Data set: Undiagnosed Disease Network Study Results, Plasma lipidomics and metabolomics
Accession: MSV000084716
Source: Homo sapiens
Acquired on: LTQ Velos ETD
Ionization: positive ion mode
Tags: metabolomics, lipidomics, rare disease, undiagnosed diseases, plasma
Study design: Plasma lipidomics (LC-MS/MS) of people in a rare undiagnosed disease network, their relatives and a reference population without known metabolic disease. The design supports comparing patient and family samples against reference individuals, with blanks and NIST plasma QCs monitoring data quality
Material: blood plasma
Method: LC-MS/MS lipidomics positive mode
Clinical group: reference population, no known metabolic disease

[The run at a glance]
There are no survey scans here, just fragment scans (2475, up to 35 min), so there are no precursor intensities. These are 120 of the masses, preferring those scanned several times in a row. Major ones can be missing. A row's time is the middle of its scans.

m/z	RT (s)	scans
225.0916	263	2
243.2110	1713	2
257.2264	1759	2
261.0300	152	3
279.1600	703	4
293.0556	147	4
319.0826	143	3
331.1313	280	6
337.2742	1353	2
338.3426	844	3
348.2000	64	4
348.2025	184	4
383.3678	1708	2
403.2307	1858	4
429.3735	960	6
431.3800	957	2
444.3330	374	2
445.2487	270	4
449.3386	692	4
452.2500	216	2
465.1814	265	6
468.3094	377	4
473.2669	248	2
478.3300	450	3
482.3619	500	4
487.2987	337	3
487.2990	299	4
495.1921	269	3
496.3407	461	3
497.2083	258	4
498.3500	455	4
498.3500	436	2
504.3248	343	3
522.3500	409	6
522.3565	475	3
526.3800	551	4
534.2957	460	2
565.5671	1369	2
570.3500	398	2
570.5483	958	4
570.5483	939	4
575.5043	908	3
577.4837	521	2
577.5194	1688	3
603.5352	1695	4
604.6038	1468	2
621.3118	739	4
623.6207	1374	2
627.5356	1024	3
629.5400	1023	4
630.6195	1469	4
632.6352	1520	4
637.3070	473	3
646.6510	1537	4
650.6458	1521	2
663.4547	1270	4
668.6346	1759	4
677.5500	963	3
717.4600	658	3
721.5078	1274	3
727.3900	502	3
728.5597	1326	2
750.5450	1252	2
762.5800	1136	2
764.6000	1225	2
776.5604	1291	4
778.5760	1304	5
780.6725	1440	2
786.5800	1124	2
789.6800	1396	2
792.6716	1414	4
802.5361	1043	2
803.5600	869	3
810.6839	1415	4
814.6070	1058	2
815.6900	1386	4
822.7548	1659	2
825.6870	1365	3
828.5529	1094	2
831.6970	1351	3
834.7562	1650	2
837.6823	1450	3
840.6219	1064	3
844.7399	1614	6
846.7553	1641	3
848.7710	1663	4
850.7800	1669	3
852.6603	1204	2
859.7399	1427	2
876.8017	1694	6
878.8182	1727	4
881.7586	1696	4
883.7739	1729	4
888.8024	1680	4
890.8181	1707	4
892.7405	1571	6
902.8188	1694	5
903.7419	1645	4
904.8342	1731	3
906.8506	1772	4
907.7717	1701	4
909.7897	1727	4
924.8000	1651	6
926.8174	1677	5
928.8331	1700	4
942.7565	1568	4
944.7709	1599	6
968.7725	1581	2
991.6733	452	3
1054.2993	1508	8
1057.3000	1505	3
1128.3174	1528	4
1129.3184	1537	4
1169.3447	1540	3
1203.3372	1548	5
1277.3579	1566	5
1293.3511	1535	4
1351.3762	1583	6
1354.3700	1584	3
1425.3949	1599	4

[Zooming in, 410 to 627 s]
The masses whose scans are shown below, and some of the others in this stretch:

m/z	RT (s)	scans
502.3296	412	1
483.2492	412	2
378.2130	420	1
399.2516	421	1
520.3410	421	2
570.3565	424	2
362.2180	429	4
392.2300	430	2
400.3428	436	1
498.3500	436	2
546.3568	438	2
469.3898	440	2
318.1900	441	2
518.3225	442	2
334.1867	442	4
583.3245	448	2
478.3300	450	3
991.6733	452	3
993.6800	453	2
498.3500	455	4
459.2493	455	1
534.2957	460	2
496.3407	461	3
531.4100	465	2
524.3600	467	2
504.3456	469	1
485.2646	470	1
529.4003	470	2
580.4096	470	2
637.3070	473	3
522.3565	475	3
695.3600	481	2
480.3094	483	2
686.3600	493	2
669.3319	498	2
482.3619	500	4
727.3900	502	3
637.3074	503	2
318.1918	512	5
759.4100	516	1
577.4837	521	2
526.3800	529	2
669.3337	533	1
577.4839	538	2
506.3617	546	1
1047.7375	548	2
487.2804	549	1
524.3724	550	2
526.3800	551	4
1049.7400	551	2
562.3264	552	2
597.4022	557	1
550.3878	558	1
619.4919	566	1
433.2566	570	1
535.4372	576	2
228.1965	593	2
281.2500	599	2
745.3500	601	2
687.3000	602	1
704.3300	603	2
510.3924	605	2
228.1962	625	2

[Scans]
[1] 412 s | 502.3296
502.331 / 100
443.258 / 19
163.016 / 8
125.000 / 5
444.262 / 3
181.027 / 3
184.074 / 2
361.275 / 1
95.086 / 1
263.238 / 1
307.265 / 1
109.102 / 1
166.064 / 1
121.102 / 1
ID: Likely the lipid LPC O-18:4 (C26H48NO6P, [M+H]+).
Peak formulas, by exact mass:
  95.086 = C7H11+
  125.000 = C2H6O4P+
  163.016 = C5H8O4P+
  181.027 = C5H10O5P+
  184.074 = C5H15NO4P+
  263.238 = C18H31O+
  361.275 = C23H37O3+
  443.258 = C23H40O6P+ loss of C3H9N
  502.331 = C26H49NO6P+ precursor

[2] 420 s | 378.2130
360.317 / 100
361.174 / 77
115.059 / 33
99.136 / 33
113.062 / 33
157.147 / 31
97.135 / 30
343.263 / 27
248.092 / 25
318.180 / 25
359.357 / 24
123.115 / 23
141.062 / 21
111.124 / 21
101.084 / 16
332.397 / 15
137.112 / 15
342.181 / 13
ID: Ion formula probably C17H32NO8+. A better scan would help confirm this.

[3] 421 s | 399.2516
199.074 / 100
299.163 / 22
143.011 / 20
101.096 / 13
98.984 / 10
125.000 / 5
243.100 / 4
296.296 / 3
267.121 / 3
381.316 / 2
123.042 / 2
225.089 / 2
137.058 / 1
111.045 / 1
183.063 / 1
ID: [M+H]+ of C18H39O7P. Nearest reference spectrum Tri(butoxyethyl)phosphate, O(CCOCCCC)P(=O)(OCCOCCCC)OCCOCCCC; the fit is partial, so an isomer is as likely.
Peak formulas, by exact mass:
  98.984 = H4O4P+
  101.096 = C6H13O+
  125.000 = C2H6O4P+
  143.011 = C2H8O5P+
  199.074 = C6H16O5P+
  225.089 = C8H18O5P+
  243.100 = C8H20O6P+
  299.163 = C12H28O6P+

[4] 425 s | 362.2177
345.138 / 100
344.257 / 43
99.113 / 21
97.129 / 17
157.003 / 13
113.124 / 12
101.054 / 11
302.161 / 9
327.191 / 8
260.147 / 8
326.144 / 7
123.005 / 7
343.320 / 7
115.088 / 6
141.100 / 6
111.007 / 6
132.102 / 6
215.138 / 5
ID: Composition C17H32NO7+; not identified further. A better scan would help confirm this.

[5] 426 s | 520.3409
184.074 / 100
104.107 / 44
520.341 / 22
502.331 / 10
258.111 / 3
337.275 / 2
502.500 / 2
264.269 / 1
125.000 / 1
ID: Level 3: LPC 18:2 | C26H50NO7P | [M+H]+.
Peak formulas, by exact mass:
  104.107 = C5H14NO+
  184.074 = C5H15NO4P+
  502.331 = C26H49NO6P+ loss of H2O
  520.341 = C26H51NO7P+ precursor

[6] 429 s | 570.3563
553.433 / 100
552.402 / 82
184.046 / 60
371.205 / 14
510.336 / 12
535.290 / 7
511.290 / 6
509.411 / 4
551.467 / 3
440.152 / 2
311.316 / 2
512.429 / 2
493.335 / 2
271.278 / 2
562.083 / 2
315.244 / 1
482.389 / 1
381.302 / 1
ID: Ion formula probably C30H53NO7P+. Some main peaks are unassigned, so the spectrum may be mixed.

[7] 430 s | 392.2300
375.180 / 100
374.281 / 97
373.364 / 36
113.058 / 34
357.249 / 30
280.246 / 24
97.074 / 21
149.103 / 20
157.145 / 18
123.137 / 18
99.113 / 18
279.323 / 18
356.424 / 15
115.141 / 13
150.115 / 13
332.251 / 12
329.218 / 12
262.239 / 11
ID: Ion formula probably C18H34NO8+. A better scan would help confirm this.

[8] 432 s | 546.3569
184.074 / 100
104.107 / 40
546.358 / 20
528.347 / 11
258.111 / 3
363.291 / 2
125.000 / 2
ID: Fragments are those of a lysophosphatidylcholine. Mass fits LPC 20:3, C28H52NO7P, as [M+H]+.
Peak formulas, by exact mass:
  104.107 = C5H14NO+
  184.074 = C5H15NO4P+
  528.347 = C28H51NO6P+ loss of H2O
  546.358 = C28H53NO7P+ precursor

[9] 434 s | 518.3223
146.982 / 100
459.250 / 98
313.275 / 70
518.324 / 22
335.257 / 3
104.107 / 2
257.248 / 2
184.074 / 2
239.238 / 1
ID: Tentatively the lipid LPC 16:0 (C24H50NO7P, [M+Na]+).
Peak formulas, by exact mass:
  146.982 = C2H5NaO4P+
  313.275 = C19H37O3+
  459.250 = C21H41NaO7P+ loss of C3H9N
  518.324 = C24H50NNaO7P+ precursor

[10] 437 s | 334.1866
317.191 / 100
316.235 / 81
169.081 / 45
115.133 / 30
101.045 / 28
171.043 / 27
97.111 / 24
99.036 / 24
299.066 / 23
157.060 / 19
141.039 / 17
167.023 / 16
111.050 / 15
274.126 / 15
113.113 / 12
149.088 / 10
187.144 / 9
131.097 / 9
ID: Composition C15H28NO7+; not identified further. A better scan would help confirm this.

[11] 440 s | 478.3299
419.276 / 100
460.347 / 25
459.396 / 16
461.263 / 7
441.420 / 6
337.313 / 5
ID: Composition C24H49NO6P+; not identified further. A better scan would help confirm this.

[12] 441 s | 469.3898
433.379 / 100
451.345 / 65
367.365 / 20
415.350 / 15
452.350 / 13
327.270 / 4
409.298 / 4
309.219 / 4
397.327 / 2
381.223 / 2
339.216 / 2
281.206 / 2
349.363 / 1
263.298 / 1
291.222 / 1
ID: Ion formula probably C28H53O5+. A better scan would help confirm this. Some main peaks are unassigned, so the spectrum may be mixed.

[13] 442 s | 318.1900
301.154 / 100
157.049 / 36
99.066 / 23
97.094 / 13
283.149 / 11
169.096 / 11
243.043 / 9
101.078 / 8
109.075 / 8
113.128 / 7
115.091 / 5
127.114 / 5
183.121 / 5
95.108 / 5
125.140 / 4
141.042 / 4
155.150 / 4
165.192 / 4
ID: Composition C15H28NO6+; not identified further. A better scan would help confirm this.

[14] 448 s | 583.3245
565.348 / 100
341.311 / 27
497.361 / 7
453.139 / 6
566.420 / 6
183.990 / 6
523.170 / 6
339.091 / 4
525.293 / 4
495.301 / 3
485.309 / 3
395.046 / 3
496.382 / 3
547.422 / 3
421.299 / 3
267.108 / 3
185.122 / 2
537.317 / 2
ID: Ion formula probably C32H48NaO8+. A better scan would help confirm this. Some main peaks are unassigned, so the spectrum may be mixed.

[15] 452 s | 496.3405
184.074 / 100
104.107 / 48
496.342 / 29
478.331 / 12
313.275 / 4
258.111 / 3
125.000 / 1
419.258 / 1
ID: Lipid: LPC 16:0 (C24H50NO7P, [M+H]+).
Peak formulas, by exact mass:
  104.107 = C5H14NO+
  184.074 = C5H15NO4P+
  313.275 = C19H37O3+
  478.331 = C24H49NO6P+ loss of H2O
  496.342 = C24H51NO7P+ precursor

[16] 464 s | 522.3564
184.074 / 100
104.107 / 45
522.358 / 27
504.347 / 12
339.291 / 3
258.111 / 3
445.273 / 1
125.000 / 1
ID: LPC 18:1, C26H52NO7P, [M+H]+; lysophosphatidylcholine by its class-specific fragments.
Peak formulas, by exact mass:
  104.107 = C5H14NO+
  184.074 = C5H15NO4P+
  504.347 = C26H51NO6P+ loss of H2O
  522.358 = C26H53NO7P+ precursor

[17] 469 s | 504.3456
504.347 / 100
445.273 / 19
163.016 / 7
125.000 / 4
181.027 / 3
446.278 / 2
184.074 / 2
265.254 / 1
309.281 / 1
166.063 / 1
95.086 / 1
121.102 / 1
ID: Composition C26H51NO6P+; not identified further.
Peak formulas, by exact mass:
  125.000 = C2H6O4P+
  163.016 = C5H8O4P+
  181.027 = C5H10O5P+
  184.074 = C5H15NO4P+
  265.254 = C18H33O+
  309.281 = C20H37O2+
  445.273 = C23H42O6P+ loss of C3H9N
  504.347 = C26H51NO6P+ precursor

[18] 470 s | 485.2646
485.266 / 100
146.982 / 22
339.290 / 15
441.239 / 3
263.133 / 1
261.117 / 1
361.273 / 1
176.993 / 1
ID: Ion C23H43NaO7P+, likely [M+Na]+ of C23H43O7P; structure open. Class: Glycerophospholipids.
Possible structures for C23H43O7P [M+Na]+ (probability):
  CCCCCCCCC=CCCCCCCCC(=O)OCC(O)COP1(=O)OCCO1 (in silico): 0.17
  C=COP(=O)(O)OCC(O)COC(=O)CCCCCCCC=CCCCCCCCC (in silico): 0.03
  none of these: 0.80
Peak formulas, by exact mass:
  146.982 = C2H5NaO4P+
  339.290 = C21H39O3+
  441.239 = C21H39NaO6P+ loss of C2H4O
  485.266 = C23H43NaO7P+ precursor

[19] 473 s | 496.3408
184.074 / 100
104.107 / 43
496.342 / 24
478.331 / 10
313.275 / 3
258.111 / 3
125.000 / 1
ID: Level 3: LPC 16:0 | C24H50NO7P | [M+H]+.
Peak formulas, by exact mass:
  104.107 = C5H14NO+
  184.074 = C5H15NO4P+
  478.331 = C24H49NO6P+ loss of H2O
  496.342 = C24H51NO7P+ precursor

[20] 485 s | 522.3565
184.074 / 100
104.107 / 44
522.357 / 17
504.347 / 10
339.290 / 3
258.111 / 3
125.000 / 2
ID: [M+H]+ of LPC 18:1, C26H52NO7P (rule-based lipid annotation).
Peak formulas, by exact mass:
  104.107 = C5H14NO+
  184.074 = C5H15NO4P+
  504.347 = C26H51NO6P+ loss of H2O
  522.357 = C26H53NO7P+ precursor

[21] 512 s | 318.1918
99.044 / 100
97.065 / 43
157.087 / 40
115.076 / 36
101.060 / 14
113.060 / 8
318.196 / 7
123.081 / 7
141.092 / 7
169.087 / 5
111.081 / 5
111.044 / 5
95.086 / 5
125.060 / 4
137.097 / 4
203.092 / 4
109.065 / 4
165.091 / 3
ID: Composition C15H28NO6+; not identified further.
Peak formulas, by exact mass:
  95.086 = C7H11+
  97.065 = C6H9O+
  99.044 = C5H7O2+
  101.060 = C5H9O2+
  111.044 = C6H7O2+
  111.081 = C7H11O+
  113.060 = C6H9O2+
  115.076 = C6H11O2+
  123.081 = C8H11O+
  125.060 = C7H9O2+
  141.092 = C8H13O2+
  157.087 = C8H13O3+
  169.087 = C9H13O3+

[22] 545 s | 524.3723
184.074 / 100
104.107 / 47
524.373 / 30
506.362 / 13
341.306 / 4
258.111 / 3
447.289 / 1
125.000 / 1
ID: lysophosphatidylcholine; LPC 18:0; C26H54NO7P; [M+H]+.
Peak formulas, by exact mass:
  104.107 = C5H14NO+
  184.074 = C5H15NO4P+
  506.362 = C26H53NO6P+ loss of H2O
  524.373 = C26H55NO7P+ precursor

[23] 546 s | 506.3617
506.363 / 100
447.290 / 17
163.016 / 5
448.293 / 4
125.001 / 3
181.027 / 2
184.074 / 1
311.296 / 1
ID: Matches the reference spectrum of LPC O-18:2: C26H52NO6P, ion [M+H]+. Double-bond position and branching are not determined. Compound class: ether lysophosphatidylcholine.
Peak formulas, by exact mass:
  125.001 = C2H6O4P+
  163.016 = C5H8O4P+
  181.027 = C5H10O5P+
  184.074 = C5H15NO4P+
  447.290 = C23H44O6P+ loss of C3H9N
  506.363 = C26H53NO6P+ precursor

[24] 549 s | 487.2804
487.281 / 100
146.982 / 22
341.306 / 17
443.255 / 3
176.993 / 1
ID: Ion C23H45NaO7P+, likely [M+Na]+ of C23H45O7P; structure open. Class: Glycerophospholipids.
Possible structures for C23H45O7P [M+Na]+ (probability):
  CCCCCCCCCCCCCCCCCC(=O)OCC(O)COP1(=O)OCCO1 (in silico): 0.19
  none of these: 0.81
Peak formulas, by exact mass:
  146.982 = C2H5NaO4P+
  341.306 = C21H41O3+
  487.281 = C23H45NaO7P+ precursor

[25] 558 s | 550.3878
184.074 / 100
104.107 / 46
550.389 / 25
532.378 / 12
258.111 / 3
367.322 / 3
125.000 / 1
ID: [M+H]+ of LPC 20:1, C28H56NO7P (rule-based lipid annotation). Double-bond position and branching are not determined.
Peak formulas, by exact mass:
  104.107 = C5H14NO+
  184.074 = C5H15NO4P+
  532.378 = C28H55NO6P+ loss of H2O
  550.389 = C28H57NO7P+ precursor

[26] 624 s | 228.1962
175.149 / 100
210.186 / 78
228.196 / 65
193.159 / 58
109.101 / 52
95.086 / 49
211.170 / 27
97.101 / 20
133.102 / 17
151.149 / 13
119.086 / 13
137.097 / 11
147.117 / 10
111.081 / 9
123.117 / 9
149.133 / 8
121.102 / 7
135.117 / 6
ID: Composition C13H26NO2+; not identified further.
Peak formulas, by exact mass:
  95.086 = C7H11+
  97.101 = C7H13+
  109.101 = C8H13+
  111.081 = C7H11O+
  119.086 = C9H11+
  121.102 = C9H13+
  123.117 = C9H15+
  133.102 = C10H13+
  135.117 = C10H15+
  147.117 = C11H15+
  149.133 = C11H17+
  151.149 = C11H19+ loss of C2H7NO2
  175.149 = C13H19+ loss of 2 H2O + NH3
  193.159 = C13H21O+ loss of H2O + NH3
  210.186 = C13H24NO+ loss of H2O
  211.170 = C13H23O2+ loss of NH3
  228.196 = C13H26NO2+ precursor

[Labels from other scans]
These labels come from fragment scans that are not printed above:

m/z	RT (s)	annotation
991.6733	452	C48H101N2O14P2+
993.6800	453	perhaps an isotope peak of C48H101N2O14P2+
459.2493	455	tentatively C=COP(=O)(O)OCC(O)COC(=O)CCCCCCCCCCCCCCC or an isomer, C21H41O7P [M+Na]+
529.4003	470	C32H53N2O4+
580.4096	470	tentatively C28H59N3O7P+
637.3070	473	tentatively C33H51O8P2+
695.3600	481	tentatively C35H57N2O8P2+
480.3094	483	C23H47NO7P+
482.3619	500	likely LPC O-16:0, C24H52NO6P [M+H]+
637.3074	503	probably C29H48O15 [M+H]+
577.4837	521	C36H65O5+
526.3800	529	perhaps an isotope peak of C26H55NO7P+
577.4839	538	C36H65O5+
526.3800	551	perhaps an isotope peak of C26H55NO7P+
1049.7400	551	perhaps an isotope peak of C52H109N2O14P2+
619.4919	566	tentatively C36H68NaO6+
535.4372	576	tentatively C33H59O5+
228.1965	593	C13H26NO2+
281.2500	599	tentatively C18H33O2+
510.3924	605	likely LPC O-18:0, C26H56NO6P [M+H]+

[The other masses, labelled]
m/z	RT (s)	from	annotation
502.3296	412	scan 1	likely LPC O-18:4, C26H48NO6P [M+H]+
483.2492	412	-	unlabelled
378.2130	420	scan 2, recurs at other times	tentatively C17H32NO8+ (perhaps background, or a peak's tail)
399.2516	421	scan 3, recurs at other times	tentatively Tri(butoxyethyl)phosphate or an isomer, C18H39O7P [M+H]+, usually a lab contaminant (perhaps background, or a peak's tail)
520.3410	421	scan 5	LPC 18:2, C26H50NO7P [M+H]+
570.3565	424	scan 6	tentatively C30H53NO7P+ (the spectrum may be mixed)
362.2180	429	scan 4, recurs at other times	probably C17H32NO7+ (perhaps background, or a peak's tail)
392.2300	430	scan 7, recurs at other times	tentatively C18H34NO8+ (perhaps background, or a peak's tail)
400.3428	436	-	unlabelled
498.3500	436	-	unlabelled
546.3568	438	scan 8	LPC 20:3, C28H52NO7P [M+H]+
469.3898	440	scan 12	tentatively C28H53O5+ (the spectrum may be mixed)
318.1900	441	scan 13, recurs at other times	probably C15H28NO6+ (perhaps background, or a peak's tail)
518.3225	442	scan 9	tentatively LPC 16:0, C24H50NO7P [M+Na]+
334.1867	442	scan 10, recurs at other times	probably C15H28NO7+ (perhaps background, or a peak's tail)
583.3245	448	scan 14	tentatively C32H48NaO8+ (the spectrum may be mixed)
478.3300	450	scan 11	probably C24H49NO6P+
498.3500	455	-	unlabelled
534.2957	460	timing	probably [M+K]+ of the molecule that gives 496.3407 (LPC 16:0)
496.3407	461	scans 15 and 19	LPC 16:0, C24H50NO7P [M+H]+
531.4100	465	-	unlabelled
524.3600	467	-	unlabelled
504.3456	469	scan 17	C26H51NO6P+
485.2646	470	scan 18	probably C23H43O7P [M+Na]+
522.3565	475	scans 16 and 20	LPC 18:1, C26H52NO7P [M+H]+
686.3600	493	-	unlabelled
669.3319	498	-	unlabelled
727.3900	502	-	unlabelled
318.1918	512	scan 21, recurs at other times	C15H28NO6+ (perhaps background, or a peak's tail)
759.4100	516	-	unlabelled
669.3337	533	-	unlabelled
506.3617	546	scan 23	putatively LPC O-18:2, C26H52NO6P [M+H]+
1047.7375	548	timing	probably [2M+H]+ of the molecule that gives 524.3724 (LPC 18:0)
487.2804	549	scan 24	probably C23H45O7P [M+Na]+
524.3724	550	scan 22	LPC 18:0, C26H54NO7P [M+H]+
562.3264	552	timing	probably [M+K]+ of the molecule that gives 524.3724 (LPC 18:0)
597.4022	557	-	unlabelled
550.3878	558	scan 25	LPC 20:1, C28H56NO7P [M+H]+
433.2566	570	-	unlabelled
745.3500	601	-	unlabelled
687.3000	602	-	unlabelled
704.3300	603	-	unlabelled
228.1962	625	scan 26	C13H26NO2+

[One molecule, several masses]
- At 461 s, 2 masses probably come from one molecule, LPC 16:0 (C24H50NO7P): 496.3407 [M+H]+ and 534.2957 [M+K]+.
- At 550 s, 3 masses probably come from one molecule, LPC 18:0 (C26H54NO7P): 524.3724 [M+H]+, 562.3264 [M+K]+ and 1047.7375 [2M+H]+.